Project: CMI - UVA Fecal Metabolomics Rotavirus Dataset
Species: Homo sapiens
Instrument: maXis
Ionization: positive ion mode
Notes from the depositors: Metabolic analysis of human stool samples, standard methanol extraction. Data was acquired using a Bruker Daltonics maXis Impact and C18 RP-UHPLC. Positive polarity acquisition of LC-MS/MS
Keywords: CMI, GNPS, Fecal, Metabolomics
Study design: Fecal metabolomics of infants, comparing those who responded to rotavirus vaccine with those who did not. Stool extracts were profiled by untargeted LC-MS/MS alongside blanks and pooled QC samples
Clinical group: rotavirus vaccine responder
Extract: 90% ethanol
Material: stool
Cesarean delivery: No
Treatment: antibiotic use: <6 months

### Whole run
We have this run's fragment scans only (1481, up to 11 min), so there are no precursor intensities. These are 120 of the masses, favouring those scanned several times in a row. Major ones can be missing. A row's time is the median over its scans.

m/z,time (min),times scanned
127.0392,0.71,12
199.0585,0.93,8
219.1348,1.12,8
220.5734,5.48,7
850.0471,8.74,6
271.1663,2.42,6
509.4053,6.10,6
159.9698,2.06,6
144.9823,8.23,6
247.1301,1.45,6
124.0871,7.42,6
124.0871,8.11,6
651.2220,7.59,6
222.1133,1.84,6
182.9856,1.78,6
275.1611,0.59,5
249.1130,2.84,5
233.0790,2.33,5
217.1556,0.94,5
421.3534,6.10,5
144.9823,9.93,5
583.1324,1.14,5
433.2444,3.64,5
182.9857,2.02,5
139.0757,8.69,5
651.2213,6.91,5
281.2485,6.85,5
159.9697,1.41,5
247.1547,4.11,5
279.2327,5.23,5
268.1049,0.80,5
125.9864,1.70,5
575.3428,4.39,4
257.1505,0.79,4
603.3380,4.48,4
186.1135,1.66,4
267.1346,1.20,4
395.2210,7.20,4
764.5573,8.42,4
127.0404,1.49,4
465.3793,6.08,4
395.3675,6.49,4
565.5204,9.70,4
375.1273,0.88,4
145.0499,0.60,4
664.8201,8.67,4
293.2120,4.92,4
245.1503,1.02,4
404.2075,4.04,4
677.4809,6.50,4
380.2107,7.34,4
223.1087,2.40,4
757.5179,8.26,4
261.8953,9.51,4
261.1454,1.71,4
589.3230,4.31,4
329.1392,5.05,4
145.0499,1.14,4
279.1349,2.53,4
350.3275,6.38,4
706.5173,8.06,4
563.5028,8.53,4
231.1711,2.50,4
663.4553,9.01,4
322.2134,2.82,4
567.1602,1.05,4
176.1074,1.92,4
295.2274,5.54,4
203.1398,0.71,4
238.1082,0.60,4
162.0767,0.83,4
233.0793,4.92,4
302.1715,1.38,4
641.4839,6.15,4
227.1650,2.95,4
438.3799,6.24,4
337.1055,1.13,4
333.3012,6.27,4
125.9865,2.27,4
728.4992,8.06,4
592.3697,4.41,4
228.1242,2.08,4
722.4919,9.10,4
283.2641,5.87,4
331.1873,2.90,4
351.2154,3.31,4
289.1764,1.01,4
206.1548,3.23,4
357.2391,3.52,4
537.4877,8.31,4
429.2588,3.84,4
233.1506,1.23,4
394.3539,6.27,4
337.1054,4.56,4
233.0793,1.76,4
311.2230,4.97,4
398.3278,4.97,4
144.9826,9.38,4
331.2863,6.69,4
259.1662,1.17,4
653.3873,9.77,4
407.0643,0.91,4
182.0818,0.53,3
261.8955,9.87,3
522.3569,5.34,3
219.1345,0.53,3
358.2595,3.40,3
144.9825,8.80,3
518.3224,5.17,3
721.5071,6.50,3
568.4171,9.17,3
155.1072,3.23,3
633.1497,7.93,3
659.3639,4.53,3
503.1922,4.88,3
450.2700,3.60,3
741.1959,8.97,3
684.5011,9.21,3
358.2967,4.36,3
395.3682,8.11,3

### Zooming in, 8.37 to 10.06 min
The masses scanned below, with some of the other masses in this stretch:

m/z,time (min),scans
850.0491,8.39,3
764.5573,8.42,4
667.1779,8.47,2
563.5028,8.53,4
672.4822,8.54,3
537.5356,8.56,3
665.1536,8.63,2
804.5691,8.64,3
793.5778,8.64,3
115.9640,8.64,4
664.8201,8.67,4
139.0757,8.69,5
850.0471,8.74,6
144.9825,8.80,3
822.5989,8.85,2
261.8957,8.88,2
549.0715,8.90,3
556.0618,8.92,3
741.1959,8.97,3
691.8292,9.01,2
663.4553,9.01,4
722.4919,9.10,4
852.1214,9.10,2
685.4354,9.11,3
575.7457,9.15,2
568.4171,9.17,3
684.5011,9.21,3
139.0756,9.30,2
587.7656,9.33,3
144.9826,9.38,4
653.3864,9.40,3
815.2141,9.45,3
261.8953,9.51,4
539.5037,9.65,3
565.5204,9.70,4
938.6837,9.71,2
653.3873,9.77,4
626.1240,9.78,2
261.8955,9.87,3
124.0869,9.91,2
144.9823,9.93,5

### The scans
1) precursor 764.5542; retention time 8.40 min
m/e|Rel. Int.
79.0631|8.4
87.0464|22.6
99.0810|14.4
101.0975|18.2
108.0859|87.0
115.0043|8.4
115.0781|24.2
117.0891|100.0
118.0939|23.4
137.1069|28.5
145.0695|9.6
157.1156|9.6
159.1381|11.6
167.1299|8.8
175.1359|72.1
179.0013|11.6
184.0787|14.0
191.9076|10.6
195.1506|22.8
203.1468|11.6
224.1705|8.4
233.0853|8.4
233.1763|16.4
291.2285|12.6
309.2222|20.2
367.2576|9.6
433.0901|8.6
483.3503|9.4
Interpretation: By mass alone: 137.1069 C8H13N2+, 99.0810 C6H11O+. Formula: undetermined. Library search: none.

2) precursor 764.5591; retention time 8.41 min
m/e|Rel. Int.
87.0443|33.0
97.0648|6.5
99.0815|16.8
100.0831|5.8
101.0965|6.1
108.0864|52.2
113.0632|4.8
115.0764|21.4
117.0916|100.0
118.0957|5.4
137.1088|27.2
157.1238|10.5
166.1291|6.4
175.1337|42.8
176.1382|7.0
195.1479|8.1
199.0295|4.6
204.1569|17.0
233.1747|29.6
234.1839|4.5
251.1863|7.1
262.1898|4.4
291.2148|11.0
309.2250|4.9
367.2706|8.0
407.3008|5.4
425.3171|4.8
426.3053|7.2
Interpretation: By mass alone: 117.0916 C6H13O2+, 115.0764 C6H11O2+, 101.0965 C6H13O+, 87.0443 C4H7O2+. Formula: undetermined. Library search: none.

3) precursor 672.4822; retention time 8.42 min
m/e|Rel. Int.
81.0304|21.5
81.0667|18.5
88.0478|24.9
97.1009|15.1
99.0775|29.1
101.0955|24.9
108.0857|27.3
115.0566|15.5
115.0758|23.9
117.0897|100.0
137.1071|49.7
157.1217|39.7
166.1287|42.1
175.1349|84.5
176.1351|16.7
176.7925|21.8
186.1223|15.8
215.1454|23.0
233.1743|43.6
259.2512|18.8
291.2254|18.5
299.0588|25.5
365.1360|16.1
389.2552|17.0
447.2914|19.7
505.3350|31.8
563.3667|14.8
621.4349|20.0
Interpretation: By mass alone: 137.1071 C8H13N2+, 115.0758 C6H11O2+, 97.1009 C7H13+. Formula: undetermined. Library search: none.

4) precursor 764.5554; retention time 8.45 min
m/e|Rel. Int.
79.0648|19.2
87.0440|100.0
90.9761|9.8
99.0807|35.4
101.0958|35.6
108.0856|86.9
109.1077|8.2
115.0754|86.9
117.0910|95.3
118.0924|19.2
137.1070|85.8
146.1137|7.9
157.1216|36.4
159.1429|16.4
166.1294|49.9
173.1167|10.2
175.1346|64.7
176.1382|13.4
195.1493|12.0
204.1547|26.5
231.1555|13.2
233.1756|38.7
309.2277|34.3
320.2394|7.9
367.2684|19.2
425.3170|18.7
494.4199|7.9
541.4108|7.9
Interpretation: By mass alone: 137.1070 C8H13N2+, 99.0807 C6H11O+, 87.0440 C4H7O2+. Formula: undetermined. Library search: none.

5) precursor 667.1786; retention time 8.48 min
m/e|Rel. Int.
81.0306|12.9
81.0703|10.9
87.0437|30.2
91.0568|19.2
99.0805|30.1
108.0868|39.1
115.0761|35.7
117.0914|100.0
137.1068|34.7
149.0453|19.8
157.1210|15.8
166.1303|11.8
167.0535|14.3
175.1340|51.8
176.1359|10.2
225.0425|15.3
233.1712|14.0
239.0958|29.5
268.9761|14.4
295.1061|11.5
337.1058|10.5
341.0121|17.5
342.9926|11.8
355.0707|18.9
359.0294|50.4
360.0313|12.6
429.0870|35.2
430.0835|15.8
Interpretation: Likely siloxane background ion. A better scan would help confirm this. (p = 0.93)

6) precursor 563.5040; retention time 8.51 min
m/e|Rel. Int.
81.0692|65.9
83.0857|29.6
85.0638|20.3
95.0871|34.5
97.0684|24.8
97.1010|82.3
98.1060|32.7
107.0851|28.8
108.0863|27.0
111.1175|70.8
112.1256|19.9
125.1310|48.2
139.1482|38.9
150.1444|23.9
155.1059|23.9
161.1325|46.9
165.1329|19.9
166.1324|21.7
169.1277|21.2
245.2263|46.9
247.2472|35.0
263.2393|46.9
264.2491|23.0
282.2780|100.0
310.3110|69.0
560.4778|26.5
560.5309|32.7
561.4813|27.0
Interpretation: Tentative composition C36H67O4+. A better scan would help confirm this. Much of the strong signal is not assigned to this ion.

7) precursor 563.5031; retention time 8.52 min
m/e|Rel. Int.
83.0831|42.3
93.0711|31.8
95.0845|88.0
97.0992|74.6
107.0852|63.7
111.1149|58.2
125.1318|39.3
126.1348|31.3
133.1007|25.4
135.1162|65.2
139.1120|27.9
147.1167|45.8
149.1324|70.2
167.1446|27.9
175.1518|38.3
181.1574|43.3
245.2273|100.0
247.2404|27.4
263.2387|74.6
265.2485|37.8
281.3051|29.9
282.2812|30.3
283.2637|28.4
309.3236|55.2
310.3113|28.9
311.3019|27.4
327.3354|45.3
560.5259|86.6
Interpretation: Composition C36H67O4+; not identified further. A better scan would help confirm this. Much of the strong signal is not assigned to this ion.

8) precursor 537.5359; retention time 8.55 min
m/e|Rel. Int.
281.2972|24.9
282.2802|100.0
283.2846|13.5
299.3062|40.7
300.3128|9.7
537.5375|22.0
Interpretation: [M+H]+ of C34H68N2O2; a weak lead is N-[2-(hexadecanoylamino)ethyl]hexadecanamide, CCCCCCCCCCCCCCCC(=O)NCCNC(=O)CCCCCCCCCCCCCCC or something close to it. (p = 0.68). Class: Fatty Acyls.
Peak formulas, by exact mass:
- m/z 282.2802 C18H36NO+
- m/z 299.3062 C18H39N2O+
- m/z 537.5375 precursor

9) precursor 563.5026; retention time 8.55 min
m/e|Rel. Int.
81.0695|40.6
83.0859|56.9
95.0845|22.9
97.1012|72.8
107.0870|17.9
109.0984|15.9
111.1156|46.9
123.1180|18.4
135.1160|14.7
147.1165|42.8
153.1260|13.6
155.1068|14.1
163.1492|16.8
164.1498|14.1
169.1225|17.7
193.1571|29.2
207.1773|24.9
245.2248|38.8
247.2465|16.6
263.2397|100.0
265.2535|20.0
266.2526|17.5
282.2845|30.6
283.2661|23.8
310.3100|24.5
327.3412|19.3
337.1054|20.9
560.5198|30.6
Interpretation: Composition C36H67O4+; not identified further. A better scan would help confirm this.

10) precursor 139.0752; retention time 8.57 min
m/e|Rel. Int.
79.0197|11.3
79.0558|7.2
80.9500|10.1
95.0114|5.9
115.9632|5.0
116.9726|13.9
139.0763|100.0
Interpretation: Tentative composition C8H11O2+. A better scan would help confirm this.

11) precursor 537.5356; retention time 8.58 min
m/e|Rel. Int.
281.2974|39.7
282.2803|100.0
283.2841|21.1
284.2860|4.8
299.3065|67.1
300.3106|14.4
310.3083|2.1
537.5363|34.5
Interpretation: [M+H]+ of C34H68N2O2; a weak lead is N-[2-(hexadecanoylamino)ethyl]hexadecanamide, CCCCCCCCCCCCCCCC(=O)NCCNC(=O)CCCCCCCCCCCCCCC or something close to it. (p = 0.59). Class: Fatty Acyls. A better scan would help confirm this.
Peak formulas, by exact mass:
- m/z 282.2803 C18H36NO+
- m/z 299.3065 C18H39N2O+
- m/z 537.5363 precursor

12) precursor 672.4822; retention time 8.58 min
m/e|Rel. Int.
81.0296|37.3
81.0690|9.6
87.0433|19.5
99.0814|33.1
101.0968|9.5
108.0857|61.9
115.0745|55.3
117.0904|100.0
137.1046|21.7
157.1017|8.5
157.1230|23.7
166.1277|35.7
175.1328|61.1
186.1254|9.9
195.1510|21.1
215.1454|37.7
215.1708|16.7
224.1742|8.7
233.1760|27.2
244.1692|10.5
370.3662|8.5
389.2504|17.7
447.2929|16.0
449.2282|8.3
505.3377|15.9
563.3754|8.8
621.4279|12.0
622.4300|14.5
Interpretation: By mass alone: 157.1230 C9H17O2+, 157.1017 C12H13+, 101.0968 C6H13O+, 99.0814 C6H11O+, 87.0433 C4H7O2+. Formula: undetermined. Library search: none.

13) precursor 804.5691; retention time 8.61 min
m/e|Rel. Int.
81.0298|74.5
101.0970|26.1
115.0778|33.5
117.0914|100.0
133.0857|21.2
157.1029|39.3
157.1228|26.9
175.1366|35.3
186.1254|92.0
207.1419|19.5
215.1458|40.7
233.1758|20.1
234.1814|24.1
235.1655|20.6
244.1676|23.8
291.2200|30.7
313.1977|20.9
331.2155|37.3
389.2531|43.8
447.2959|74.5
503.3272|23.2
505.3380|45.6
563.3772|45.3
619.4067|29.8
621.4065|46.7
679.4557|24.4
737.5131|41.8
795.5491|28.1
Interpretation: By mass alone: 157.1228 C9H17O2+, 117.0914 C6H13O2+, 101.0970 C6H13O+. Formula: undetermined. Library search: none.

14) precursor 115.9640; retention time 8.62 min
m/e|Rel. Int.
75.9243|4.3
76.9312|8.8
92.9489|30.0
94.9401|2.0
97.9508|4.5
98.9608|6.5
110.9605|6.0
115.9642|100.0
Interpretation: Likely inorganic or metal-containing ion. (p = 0.80)

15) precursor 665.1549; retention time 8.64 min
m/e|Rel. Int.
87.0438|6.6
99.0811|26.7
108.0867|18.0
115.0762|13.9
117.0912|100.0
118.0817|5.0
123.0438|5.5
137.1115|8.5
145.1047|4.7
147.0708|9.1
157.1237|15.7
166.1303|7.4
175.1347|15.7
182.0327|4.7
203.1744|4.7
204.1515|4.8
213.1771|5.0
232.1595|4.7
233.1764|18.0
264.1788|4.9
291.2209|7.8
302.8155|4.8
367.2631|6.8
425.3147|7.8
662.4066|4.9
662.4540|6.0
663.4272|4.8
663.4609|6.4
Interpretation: By mass alone: 115.0762 C6H11O2+, 99.0811 C6H11O+, 87.0438 C4H7O2+. Formula: undetermined. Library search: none.

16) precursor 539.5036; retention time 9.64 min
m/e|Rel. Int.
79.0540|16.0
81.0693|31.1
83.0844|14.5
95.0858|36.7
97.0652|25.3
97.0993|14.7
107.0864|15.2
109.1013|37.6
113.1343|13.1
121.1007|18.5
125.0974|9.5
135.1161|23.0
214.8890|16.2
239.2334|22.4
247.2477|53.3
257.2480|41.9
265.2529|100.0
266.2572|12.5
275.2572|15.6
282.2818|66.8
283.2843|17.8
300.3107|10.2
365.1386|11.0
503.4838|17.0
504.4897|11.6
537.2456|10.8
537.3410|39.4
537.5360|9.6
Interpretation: Composition C34H67O4+; not identified further. (p = 0.99). Class: Fatty Acyls.
Peak formulas, by exact mass:
- m/z 79.0540 C6H7+
- m/z 81.0693 C6H9+
- m/z 95.0858 C7H11+
- m/z 97.0652 C6H9O+
- m/z 107.0864 C8H11+
- m/z 109.1013 C8H13+
- m/z 121.1007 C9H13+
- m/z 135.1161 C10H15+
- m/z 257.2480 C16H33O2+
- m/z 265.2529 C18H33O+
- m/z 275.2572 C16H35O3+
- m/z 503.4838 C34H63O2+ loss of 2 H2O

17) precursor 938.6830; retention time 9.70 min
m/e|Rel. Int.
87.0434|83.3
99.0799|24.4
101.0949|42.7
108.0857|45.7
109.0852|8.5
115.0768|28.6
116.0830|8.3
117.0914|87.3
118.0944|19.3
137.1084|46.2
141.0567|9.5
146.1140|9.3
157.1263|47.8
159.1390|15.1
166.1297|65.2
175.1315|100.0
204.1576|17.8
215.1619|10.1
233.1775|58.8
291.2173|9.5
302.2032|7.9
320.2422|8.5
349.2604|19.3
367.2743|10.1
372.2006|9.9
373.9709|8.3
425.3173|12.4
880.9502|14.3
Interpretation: By mass alone: 159.1390 C9H19O2+, 137.1084 C8H13N2+, 117.0914 C6H13O2+, 87.0434 C4H7O2+. Formula: undetermined. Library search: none.

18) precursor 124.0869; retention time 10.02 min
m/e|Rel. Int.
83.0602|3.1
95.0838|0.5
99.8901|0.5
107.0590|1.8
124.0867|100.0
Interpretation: Composition C6H10N3+; not identified further. (p = 1.00).
Peak formulas, by exact mass:
- m/z 83.0602 C4H7N2+ loss of C2H3N
- m/z 124.0867 precursor

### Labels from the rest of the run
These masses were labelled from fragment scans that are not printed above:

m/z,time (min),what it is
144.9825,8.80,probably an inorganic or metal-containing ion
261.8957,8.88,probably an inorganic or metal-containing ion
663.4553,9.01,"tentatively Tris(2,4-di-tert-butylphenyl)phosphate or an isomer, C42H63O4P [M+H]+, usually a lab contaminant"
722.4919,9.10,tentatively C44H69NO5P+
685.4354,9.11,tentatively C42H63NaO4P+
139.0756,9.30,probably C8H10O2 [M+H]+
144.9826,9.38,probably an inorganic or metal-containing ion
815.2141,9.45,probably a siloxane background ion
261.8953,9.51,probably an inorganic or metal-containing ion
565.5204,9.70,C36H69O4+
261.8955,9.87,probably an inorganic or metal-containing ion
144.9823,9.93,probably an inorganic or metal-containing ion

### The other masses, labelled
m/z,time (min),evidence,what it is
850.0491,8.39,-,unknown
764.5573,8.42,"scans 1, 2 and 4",unknown
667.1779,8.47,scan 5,probably a siloxane background ion
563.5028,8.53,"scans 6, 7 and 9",tentatively C36H67O4+ (the spectrum may be mixed)
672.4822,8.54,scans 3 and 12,unknown
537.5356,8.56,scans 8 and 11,"tentatively N-[2-(hexadecanoylamino)ethyl]hexadecanamide or an isomer, C34H68N2O2 [M+H]+, usually a lab contaminant"
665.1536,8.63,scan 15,unknown
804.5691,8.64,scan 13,unknown
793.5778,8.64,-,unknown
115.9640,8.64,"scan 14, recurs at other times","probably an inorganic or metal-containing ion (perhaps background, or a peak's tail)"
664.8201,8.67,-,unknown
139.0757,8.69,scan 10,tentatively C8H11O2+
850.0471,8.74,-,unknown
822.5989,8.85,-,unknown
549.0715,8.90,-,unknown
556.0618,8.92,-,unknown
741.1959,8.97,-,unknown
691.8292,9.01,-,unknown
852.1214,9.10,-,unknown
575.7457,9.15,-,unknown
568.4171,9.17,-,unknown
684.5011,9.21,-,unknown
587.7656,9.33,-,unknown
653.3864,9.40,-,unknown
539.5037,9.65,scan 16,C34H67O4+
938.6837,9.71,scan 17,unknown
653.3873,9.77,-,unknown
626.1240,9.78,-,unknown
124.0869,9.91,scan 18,C6H10N3+